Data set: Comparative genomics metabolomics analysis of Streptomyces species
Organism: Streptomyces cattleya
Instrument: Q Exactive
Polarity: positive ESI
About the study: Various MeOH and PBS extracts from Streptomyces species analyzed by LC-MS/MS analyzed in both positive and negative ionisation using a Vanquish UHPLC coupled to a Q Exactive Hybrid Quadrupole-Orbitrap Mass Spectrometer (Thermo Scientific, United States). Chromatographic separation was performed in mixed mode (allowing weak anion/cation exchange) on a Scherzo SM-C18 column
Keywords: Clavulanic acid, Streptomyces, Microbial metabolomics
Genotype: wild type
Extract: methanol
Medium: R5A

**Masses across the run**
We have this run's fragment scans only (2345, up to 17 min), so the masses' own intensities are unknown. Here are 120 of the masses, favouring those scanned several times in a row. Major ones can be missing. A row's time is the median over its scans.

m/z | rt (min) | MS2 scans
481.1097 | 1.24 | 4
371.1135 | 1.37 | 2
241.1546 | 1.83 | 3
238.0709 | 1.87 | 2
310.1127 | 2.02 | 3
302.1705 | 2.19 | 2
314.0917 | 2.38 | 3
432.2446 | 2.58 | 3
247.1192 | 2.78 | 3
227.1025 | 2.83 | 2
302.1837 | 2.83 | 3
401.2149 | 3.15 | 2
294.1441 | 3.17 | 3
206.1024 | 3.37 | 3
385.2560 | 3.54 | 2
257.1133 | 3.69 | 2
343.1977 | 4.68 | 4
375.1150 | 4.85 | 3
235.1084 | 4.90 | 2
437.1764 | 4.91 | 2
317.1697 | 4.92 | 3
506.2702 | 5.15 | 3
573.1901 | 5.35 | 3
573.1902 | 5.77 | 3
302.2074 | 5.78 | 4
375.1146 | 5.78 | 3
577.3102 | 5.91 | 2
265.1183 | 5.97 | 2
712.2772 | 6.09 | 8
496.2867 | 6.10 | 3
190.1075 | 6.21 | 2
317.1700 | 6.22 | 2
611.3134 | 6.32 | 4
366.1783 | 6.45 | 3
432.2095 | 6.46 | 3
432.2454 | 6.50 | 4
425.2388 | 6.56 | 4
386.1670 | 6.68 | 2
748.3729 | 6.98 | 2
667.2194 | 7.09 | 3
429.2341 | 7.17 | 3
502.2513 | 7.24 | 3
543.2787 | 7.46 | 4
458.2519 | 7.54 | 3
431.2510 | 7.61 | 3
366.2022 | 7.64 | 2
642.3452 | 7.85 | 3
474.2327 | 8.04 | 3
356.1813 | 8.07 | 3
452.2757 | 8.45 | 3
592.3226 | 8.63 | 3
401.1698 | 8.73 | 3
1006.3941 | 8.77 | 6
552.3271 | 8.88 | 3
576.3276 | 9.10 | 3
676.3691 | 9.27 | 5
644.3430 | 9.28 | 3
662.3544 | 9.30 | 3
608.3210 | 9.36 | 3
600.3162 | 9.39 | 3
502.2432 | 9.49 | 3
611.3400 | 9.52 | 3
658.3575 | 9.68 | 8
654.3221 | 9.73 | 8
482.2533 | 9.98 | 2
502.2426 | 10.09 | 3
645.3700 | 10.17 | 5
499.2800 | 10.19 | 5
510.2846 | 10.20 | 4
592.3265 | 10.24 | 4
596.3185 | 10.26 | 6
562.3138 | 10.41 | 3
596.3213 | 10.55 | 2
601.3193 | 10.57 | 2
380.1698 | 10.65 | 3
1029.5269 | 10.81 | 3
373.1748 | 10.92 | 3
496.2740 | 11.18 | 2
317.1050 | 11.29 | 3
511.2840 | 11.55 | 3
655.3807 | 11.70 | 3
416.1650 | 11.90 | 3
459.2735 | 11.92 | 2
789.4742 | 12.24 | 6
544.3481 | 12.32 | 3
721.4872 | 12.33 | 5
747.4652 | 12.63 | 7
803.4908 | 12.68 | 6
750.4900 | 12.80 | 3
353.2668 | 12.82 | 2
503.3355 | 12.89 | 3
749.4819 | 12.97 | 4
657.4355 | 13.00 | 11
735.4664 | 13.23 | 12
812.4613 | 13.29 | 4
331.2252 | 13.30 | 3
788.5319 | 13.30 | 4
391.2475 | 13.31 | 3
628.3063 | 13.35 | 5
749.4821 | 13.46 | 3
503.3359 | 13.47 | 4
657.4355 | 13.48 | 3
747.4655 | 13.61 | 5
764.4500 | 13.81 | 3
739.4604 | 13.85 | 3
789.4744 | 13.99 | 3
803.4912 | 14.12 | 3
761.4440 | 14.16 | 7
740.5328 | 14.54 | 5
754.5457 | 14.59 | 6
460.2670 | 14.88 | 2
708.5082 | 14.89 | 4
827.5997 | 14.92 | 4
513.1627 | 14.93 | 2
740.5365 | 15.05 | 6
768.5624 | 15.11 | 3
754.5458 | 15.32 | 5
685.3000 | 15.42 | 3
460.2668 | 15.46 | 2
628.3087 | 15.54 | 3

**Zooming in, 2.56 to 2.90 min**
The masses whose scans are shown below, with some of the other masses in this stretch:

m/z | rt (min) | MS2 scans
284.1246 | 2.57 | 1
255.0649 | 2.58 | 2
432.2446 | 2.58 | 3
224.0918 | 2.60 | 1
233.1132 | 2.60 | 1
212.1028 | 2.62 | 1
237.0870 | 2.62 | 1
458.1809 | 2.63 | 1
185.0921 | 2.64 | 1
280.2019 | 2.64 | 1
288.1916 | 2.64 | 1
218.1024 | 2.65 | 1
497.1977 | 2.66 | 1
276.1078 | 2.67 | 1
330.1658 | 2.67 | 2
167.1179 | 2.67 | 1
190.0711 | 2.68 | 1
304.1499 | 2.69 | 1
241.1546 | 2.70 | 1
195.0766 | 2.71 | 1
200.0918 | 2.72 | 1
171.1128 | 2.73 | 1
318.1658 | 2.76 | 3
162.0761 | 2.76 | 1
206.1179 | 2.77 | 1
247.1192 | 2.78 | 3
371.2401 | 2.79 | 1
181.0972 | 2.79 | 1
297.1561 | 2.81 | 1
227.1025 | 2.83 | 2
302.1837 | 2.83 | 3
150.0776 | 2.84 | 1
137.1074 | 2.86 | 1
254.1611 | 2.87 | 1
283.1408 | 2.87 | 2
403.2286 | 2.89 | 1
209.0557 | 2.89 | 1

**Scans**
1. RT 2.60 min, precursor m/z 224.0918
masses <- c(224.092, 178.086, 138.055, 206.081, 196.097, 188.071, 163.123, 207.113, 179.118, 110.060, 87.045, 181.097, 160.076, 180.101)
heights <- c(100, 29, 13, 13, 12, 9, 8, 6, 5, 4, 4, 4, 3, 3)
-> Likely formula C11H13NO4 ([M+H]+, ion C11H14NO4+). Confidence 0.85.
Peak formulas, by exact mass:
- 87.045 C4H7O2+
- 110.060 C6H8NO+
- 138.055 C7H8NO2+
- 160.076 C10H10NO+
- 178.086 C10H12NO2+
- 180.101 C10H14NO2+
- 188.071 C11H10NO2+
- 196.097 C10H14NO3+
- 206.081 C11H12NO3+
- 224.092 C11H14NO4+ (precursor)

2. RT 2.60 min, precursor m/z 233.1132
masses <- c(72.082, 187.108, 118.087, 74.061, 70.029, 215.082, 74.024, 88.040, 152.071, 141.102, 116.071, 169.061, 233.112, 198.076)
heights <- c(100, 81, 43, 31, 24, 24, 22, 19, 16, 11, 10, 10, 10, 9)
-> Likely formula C9H16N2O5 ([M+H]+, ion C9H17N2O5+). Confidence 0.95.
Chance of each structure for C9H16N2O5 [M+H]+:
- CC(C)C(NC(=O)CC(N)C(=O)O)C(=O)O: 46%
- Aspartyl-Valine, CC(C)C(NC(=O)C(N)CC(=O)O)C(=O)O: 17%
- other: 37%
Peak formulas, by exact mass:
- 70.029 C3H4NO+
- 72.082 C4H10N+
- 74.024 C2H4NO2+
- 74.061 C3H8NO+
- 88.040 C3H6NO2+
- 116.071 C5H10NO2+
- 118.087 C5H12NO2+
- 141.102 C7H13N2O+
- 152.071 C8H10NO2+
- 169.061 C7H9N2O3+
- 187.108 C8H15N2O3+
- 198.076 C9H12NO4+
- 233.112 C9H17N2O5+ (precursor)

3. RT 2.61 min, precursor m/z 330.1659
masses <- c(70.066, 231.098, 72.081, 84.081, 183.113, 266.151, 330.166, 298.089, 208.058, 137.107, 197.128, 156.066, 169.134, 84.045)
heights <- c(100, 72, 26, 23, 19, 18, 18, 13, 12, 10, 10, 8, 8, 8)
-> Likely formula C14H23N3O6 ([M+H]+, ion C14H24N3O6+). Confidence 0.95.
Chance of each structure for C14H23N3O6 [M+H]+:
- Val-Pro-Asp, CC(C)C(N)C(=O)N1CCCC1C(=O)NC(CC(=O)O)C(=O)O: 43%
- other: 57%
Peak formulas, by exact mass:
- 70.066 C4H8N+
- 72.081 C4H10N+
- 84.045 C4H6NO+
- 84.081 C5H10N+
- 137.107 C8H13N2+
- 156.066 C7H10NO3+
- 169.134 C9H17N2O+
- 183.113 C9H15N2O2+
- 197.128 C10H17N2O2+
- 231.098 C9H15N2O5+
- 266.151 C13H20N3O3+
- 330.166 C14H24N3O6+ (precursor)

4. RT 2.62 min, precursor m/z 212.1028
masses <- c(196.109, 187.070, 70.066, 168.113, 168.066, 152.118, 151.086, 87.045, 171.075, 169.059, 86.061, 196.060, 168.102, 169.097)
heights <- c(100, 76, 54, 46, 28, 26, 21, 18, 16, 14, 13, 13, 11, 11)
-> Composition C9H14N3O3+; not identified further. A better scan would help confirm this.

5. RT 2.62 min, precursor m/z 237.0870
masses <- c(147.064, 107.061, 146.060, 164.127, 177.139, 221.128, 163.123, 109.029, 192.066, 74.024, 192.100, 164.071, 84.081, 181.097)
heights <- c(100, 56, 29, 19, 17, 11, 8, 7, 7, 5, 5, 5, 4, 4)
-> Best ion formula, uncertain: C11H13N2O4+. A better scan would help confirm this. Much of the strong signal is not assigned to this ion.

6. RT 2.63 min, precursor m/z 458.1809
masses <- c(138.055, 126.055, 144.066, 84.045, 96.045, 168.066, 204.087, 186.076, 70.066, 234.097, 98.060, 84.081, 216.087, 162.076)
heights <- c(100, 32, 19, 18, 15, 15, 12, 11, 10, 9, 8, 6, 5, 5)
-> Formula candidates: C24H28NO8+, score 0.85. If C24H28NO8+: assigned product ions: 234.097 C9H16NO6+, 216.087 C9H14NO5+, 204.087 C8H14NO5+, 186.076 C8H12NO4+, 168.066 C8H10NO3+, 162.076 C6H12NO4+, 144.066 C6H10NO3+, 138.055 C7H8NO2+, 126.055 C6H8NO2+, 98.060 C5H8NO+, 96.045 C5H6NO+, 84.081 C5H10N+, 84.045 C4H6NO+, 70.066 C4H8N+.

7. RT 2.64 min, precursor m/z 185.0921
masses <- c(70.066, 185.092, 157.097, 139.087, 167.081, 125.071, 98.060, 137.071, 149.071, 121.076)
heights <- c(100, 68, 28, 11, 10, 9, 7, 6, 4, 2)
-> Likely formula C8H12N2O3 ([M+H]+, ion C8H13N2O3+). Confidence 0.72.
Chance of each structure for C8H12N2O3 [M+H]+:
- O=C1NC(CO)C(=O)N2CCCC12: 17%
- other: 83%
Peak formulas, by exact mass:
- 70.066 C4H8N+
- 98.060 C5H8NO+
- 125.071 C6H9N2O+
- 137.071 C7H9N2O+
- 139.087 C7H11N2O+
- 157.097 C7H13N2O2+
- 167.081 C8H11N2O2+
- 185.092 C8H13N2O3+ (precursor)

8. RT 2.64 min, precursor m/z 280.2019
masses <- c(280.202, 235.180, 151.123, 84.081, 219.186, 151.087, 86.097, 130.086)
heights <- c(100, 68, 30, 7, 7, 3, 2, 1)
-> Composition C15H26N3O2+; not identified further. Confidence 0.99. Likely class: Carboxylic acids and derivatives.
Peak formulas, by exact mass:
- 84.081 C5H10N+
- 151.087 C8H11N2O+
- 151.123 C9H15N2+
- 219.186 C14H23N2+
- 235.180 C14H23N2O+
- 280.202 C15H26N3O2+ (precursor)

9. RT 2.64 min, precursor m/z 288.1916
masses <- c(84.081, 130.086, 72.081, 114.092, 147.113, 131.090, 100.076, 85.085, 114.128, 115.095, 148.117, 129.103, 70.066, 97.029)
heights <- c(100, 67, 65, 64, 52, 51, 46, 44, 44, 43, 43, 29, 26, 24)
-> Likely formula C13H25N3O4 ([M+H]+, ion C13H26N3O4+). Confidence 0.83. Likely class: Carboxylic acids and derivatives.
Peak formulas, by exact mass:
- 70.066 C4H8N+
- 72.081 C4H10N+
- 84.081 C5H10N+
- 97.029 C5H5O2+
- 100.076 C5H10NO+
- 114.092 C6H12NO+
- 114.128 C7H16N+
- 129.103 C6H13N2O+
- 130.086 C6H12NO2+
- 147.113 C6H15N2O2+

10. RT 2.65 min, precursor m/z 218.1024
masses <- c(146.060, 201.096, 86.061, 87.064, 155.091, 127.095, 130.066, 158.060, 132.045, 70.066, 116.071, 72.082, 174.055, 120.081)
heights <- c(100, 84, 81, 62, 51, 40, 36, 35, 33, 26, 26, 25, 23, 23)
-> Best ion formula, uncertain: C9H16NO5+. Confidence 0.60.
Peak formulas, by exact mass:
- 70.066 C4H8N+
- 72.082 C4H10N+
- 86.061 C4H8NO+
- 116.071 C5H10NO2+
- 120.081 C8H10N+
- 132.045 C8H6NO+
- 146.060 C9H8NO+

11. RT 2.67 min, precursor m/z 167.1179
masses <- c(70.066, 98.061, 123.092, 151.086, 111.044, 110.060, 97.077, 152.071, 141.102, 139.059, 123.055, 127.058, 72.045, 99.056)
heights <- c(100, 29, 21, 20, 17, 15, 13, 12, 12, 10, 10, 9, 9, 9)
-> Composition C9H15N2O+; not identified further. Confidence 0.99.
Peak formulas, by exact mass:
- 70.066 C4H8N+
- 72.045 C3H6NO+
- 97.077 C5H9N2+
- 98.061 C5H8NO+
- 99.056 C4H7N2O+
- 110.060 C6H8NO+
- 123.055 C6H7N2O+
- 123.092 C7H11N2+
- 141.102 C7H13N2O+
- 151.086 C8H11N2O+

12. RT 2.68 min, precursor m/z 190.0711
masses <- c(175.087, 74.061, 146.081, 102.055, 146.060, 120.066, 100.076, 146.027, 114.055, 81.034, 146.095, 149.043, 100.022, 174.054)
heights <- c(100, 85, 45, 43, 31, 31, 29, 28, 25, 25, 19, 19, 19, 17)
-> Likely formula C7H11NO5 ([M+H]+, ion C7H12NO5+). Confidence 0.84.
Peak formulas, by exact mass:
- 74.061 C3H8NO+
- 81.034 C5H5O+
- 100.076 C5H10NO+
- 102.055 C4H8NO2+
- 114.055 C5H8NO2+
- 120.066 C4H10NO3+
- 146.081 C6H12NO3+

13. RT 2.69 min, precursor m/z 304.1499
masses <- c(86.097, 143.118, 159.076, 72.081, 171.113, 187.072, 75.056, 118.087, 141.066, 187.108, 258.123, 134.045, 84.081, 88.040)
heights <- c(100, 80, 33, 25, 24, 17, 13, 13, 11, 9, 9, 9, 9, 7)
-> Likely formula C12H21N3O6 ([M+H]+, ion C12H22N3O6+). Confidence 0.98.
Chance of each structure for C12H21N3O6 [M+H]+:
- Gly-Ile-Asp, CCC(C)C(NC(=O)CN)C(=O)NC(CC(=O)O)C(=O)O: 9%
- Gly-Leu-Asp, CC(C)CC(NC(=O)CN)C(=O)NC(CC(=O)O)C(=O)O: 4%
- other: 87%
Peak formulas, by exact mass:
- 72.081 C4H10N+
- 75.056 C2H7N2O+
- 84.081 C5H10N+
- 86.097 C5H12N+
- 88.040 C3H6NO2+
- 118.087 C5H12NO2+
- 134.045 C4H8NO4+
- 141.066 C6H9N2O2+
- 143.118 C7H15N2O+
- 159.076 C6H11N2O3+
- 171.113 C8H15N2O2+
- 187.072 C7H11N2O4+
- 187.108 C8H15N2O3+

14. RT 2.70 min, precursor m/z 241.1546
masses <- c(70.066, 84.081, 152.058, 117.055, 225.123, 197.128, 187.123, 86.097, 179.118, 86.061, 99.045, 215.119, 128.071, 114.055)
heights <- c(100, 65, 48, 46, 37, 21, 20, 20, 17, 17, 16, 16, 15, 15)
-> Likely formula C12H20N2O3 ([M+H]+, ion C12H21N2O3+). Confidence 0.73.
Peak formulas, by exact mass:
- 70.066 C4H8N+
- 84.081 C5H10N+
- 86.061 C4H8NO+
- 86.097 C5H12N+
- 99.045 C5H7O2+
- 114.055 C5H8NO2+
- 117.055 C5H9O3+
- 128.071 C6H10NO2+
- 152.058 C7H8N2O2+•
- 179.118 C10H15N2O+
- 187.123 C12H15N2+
- 225.123 C11H17N2O3+

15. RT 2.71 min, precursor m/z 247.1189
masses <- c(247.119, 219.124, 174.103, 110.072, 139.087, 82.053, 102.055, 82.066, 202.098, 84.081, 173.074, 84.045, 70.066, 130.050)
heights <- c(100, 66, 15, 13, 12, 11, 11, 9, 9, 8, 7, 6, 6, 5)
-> Likely formula C12H14N4O2 ([M+H]+, ion C12H15N4O2+). Confidence 0.82.
Peak formulas, by exact mass:
- 70.066 C4H8N+
- 82.066 C5H8N+
- 84.045 C4H6NO+
- 84.081 C5H10N+
- 102.055 C4H8NO2+
- 110.072 C5H8N3+
- 139.087 C7H11N2O+
- 174.103 C10H12N3+
- 202.098 C11H12N3O+
- 219.124 C11H15N4O+
- 247.119 C12H15N4O2+ (precursor)

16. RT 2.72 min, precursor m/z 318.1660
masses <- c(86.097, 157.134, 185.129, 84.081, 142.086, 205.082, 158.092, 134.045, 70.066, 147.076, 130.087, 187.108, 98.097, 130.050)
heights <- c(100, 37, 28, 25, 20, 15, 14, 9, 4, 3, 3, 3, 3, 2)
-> Likely formula C13H23N3O6 ([M+H]+, ion C13H24N3O6+). Confidence 0.98.
Peak formulas, by exact mass:
- 70.066 C4H8N+
- 84.081 C5H10N+
- 86.097 C5H12N+
- 134.045 C4H8NO4+
- 142.086 C7H12NO2+
- 157.134 C8H17N2O+
- 158.092 C6H12N3O2+
- 185.129 C9H17N2O2+
- 205.082 C7H13N2O5+

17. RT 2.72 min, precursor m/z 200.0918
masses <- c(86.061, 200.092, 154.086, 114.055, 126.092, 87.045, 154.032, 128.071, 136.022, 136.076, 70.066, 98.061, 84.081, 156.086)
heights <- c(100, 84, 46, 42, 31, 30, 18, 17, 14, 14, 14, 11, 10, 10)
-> Composition C9H14NO4+; not identified further. Confidence 1.00.
Peak formulas, by exact mass:
- 70.066 C4H8N+
- 84.081 C5H10N+
- 86.061 C4H8NO+
- 87.045 C4H7O2+
- 98.061 C5H8NO+
- 114.055 C5H8NO2+
- 126.092 C7H12NO+
- 128.071 C6H10NO2+
- 136.076 C8H10NO+
- 154.086 C8H12NO2+
- 200.092 C9H14NO4+ (precursor)

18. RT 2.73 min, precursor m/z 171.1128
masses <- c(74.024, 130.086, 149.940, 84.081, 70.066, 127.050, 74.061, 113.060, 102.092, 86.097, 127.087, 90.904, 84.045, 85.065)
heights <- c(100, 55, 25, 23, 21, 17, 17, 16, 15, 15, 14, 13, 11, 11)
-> Composition C8H15N2O2+; not identified further. Confidence 1.00.
Peak formulas, by exact mass:
- 70.066 C4H8N+
- 74.024 C2H4NO2+
- 74.061 C3H8NO+
- 84.045 C4H6NO+
- 84.081 C5H10N+
- 85.065 C5H9O+
- 86.097 C5H12N+
- 102.092 C5H12NO+
- 113.060 C6H9O2+
- 127.050 C5H7N2O2+
- 127.087 C6H11N2O+
- 130.086 C6H12NO2+

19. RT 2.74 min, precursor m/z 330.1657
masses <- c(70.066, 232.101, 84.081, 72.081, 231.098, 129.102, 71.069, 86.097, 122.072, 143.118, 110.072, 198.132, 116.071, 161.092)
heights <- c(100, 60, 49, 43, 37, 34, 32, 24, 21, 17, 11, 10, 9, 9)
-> Likely formula C14H23N3O6 ([M+H]+, ion C14H24N3O6+). Confidence 0.96.
Peak formulas, by exact mass:
- 70.066 C4H8N+
- 72.081 C4H10N+
- 84.081 C5H10N+
- 86.097 C5H12N+
- 110.072 C5H8N3+
- 116.071 C5H10NO2+
- 122.072 C6H8N3+
- 129.102 C6H13N2O+
- 143.118 C7H15N2O+
- 161.092 C6H13N2O3+
- 231.098 C9H15N2O5+

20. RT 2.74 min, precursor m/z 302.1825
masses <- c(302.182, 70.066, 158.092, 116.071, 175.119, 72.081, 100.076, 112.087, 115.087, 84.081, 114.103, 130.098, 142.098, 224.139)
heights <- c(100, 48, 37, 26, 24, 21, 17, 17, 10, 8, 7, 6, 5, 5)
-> Fragments with one fitting formula: 158.092 C6H12N3O2+, 142.098 C6H12N3O+, 130.098 C5H12N3O+, 116.071 C5H10NO2+, 115.087 C5H11N2O+, 114.103 C5H12N3+, 112.087 C5H10N3+, 100.076 C5H10NO+, 84.081 C5H10N+. Possible markers: 84.081 (lysine or pipecolate immonium).

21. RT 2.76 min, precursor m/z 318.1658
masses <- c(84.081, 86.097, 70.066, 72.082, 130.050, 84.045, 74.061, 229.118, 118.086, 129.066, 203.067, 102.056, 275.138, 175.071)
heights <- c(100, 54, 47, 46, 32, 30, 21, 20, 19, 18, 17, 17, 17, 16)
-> Composition C13H24N3O6+; not identified further. Confidence 0.91.
Peak formulas, by exact mass:
- 70.066 C4H8N+
- 72.082 C4H10N+
- 74.061 C3H8NO+
- 84.045 C4H6NO+
- 84.081 C5H10N+
- 86.097 C5H12N+
- 102.056 C4H8NO2+
- 118.086 C5H12NO2+
- 129.066 C5H9N2O2+
- 130.050 C5H8NO3+
- 175.071 C6H11N2O4+
- 203.067 C7H11N2O5+
- 229.118 C10H17N2O4+

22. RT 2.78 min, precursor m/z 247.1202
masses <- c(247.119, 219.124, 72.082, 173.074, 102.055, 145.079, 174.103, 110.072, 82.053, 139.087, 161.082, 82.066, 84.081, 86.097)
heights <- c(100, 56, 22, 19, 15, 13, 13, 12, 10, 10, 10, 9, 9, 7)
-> Fragments with one fitting formula: 174.103 C10H12N3+, 161.082 C8H9N4+, 139.087 C7H11N2O+, 110.072 C5H8N3+, 102.055 C4H8NO2+, 86.097 C5H12N+, 84.081 C5H10N+. Possible markers: 110.072 (histidine immonium), 84.081 (lysine or pipecolate immonium).

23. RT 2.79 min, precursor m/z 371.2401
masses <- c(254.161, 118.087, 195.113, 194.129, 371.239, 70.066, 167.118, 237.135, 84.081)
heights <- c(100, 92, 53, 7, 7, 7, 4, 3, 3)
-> [M+H]+ of C16H30N6O4; a weak lead is Arg-Val-Pro, CC(C)C(NC(=O)C(N)CCCN=C(N)N)C(=O)N1CCCC1C(=O)O or something close to it. A better scan would help confirm this. Confidence 0.65.
Peak formulas, by exact mass:
- 70.066 C4H8N+
- 118.087 C5H12NO2+
- 194.129 C10H16N3O+
- 195.113 C10H15N2O2+
- 254.161 C11H20N5O2+
- 371.239 C16H31N6O4+ (precursor)

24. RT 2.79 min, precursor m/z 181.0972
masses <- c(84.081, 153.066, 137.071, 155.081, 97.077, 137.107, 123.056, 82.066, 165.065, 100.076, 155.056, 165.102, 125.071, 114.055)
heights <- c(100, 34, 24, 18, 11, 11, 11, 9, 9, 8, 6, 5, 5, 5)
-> Composition C9H13N2O2+; not identified further. Confidence 0.99.
Peak formulas, by exact mass:
- 82.066 C5H8N+
- 84.081 C5H10N+
- 97.077 C5H9N2+
- 100.076 C5H10NO+
- 114.055 C5H8NO2+
- 123.056 C6H7N2O+
- 125.071 C6H9N2O+
- 137.071 C7H9N2O+
- 137.107 C8H13N2+
- 153.066 C7H9N2O2+
- 155.081 C7H11N2O2+
- 165.065 C8H9N2O2+

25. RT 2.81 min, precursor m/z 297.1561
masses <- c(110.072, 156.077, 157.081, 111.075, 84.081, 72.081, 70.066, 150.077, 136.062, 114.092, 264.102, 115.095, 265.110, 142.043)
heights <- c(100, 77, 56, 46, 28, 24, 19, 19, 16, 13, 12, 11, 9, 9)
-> Fragments with one fitting formula: 156.077 C6H10N3O2+, 150.077 C6H8N5+, 136.062 C5H6N5+, 114.092 C6H12NO+, 110.072 C5H8N3+, 84.081 C5H10N+. Possible markers: 136.062 (protonated adenine), 110.072 (histidine immonium), 84.081 (lysine or pipecolate immonium).

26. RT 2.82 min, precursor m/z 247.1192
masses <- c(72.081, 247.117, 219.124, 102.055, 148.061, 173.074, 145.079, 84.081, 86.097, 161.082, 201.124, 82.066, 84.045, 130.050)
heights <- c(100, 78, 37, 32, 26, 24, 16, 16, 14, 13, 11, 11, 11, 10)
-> Losses from the precursor: CO to 219.124. Fragments with one fitting formula: 161.082 C8H9N4+, 84.045 C4H6NO+.

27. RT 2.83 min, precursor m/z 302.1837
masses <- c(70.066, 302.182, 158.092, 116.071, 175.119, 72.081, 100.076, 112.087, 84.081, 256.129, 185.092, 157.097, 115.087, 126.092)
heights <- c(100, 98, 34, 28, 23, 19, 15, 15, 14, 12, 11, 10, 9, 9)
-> Fragments with one fitting formula: 158.092 C6H12N3O2+, 157.097 C7H13N2O2+, 126.092 C7H12NO+, 116.071 C5H10NO2+, 115.087 C5H11N2O+, 112.087 C5H10N3+, 100.076 C5H10NO+, 84.081 C5H10N+.

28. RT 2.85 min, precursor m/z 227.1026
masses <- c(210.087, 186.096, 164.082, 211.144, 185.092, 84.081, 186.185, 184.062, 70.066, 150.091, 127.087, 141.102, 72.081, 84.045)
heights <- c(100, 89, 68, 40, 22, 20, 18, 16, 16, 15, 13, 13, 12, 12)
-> Composition C10H15N2O4+; not identified further. A better scan would help confirm this. Much of the strong signal is not assigned to this ion.

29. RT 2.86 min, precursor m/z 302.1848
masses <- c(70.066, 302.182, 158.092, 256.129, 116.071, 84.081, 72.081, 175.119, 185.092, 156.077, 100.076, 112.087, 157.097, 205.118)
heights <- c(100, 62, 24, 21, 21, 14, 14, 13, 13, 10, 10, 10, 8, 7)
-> Fragments with one fitting formula: 158.092 C6H12N3O2+, 157.097 C7H13N2O2+, 156.077 C6H10N3O2+, 116.071 C5H10NO2+, 112.087 C5H10N3+, 100.076 C5H10NO+, 84.081 C5H10N+.

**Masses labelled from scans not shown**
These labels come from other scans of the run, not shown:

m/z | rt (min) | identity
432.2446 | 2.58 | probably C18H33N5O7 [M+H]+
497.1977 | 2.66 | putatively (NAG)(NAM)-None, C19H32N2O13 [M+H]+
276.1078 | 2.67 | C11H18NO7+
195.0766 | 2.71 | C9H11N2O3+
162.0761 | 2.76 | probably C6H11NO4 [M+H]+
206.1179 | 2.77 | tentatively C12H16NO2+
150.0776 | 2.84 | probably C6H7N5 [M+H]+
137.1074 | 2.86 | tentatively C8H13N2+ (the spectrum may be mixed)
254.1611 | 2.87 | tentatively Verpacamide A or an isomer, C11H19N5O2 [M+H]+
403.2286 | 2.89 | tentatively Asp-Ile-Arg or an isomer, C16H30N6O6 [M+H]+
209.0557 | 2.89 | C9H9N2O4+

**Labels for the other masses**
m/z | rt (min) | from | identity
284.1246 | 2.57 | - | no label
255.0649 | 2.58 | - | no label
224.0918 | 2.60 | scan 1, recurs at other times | probably C11H13NO4 [M+H]+ (perhaps background, or a peak's tail)
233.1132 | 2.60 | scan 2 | probably C9H16N2O5 [M+H]+
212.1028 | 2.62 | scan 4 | probably C9H14N3O3+
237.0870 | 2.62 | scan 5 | tentatively C11H13N2O4+ (the spectrum may be mixed)
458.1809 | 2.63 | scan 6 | no label
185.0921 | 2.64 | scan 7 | probably C8H12N2O3 [M+H]+
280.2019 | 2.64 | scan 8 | C15H26N3O2+
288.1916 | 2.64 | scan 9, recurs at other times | probably C13H25N3O4 [M+H]+ (perhaps background, or a peak's tail)
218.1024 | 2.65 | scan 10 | tentatively C9H16NO5+
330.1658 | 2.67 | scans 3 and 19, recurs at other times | probably C14H23N3O6 [M+H]+ (perhaps background, or a peak's tail)
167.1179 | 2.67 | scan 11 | C9H15N2O+
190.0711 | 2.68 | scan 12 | probably C7H11NO5 [M+H]+
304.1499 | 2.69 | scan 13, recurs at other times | probably C12H21N3O6 [M+H]+ (perhaps background, or a peak's tail)
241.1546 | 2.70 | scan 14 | probably C12H20N2O3 [M+H]+
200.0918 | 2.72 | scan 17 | C9H14NO4+
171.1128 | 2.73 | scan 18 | C8H15N2O2+
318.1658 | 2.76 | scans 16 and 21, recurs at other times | probably C13H23N3O6 [M+H]+ (perhaps background, or a peak's tail)
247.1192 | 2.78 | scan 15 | probably C12H14N4O2 [M+H]+
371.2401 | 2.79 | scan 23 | tentatively Arg-Val-Pro or an isomer, C16H30N6O4 [M+H]+
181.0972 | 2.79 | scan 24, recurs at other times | C9H13N2O2+ (perhaps background, or a peak's tail)
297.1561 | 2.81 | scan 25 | no label
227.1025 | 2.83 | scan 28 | probably C10H15N2O4+ (the spectrum may be mixed)
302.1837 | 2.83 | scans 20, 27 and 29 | no label
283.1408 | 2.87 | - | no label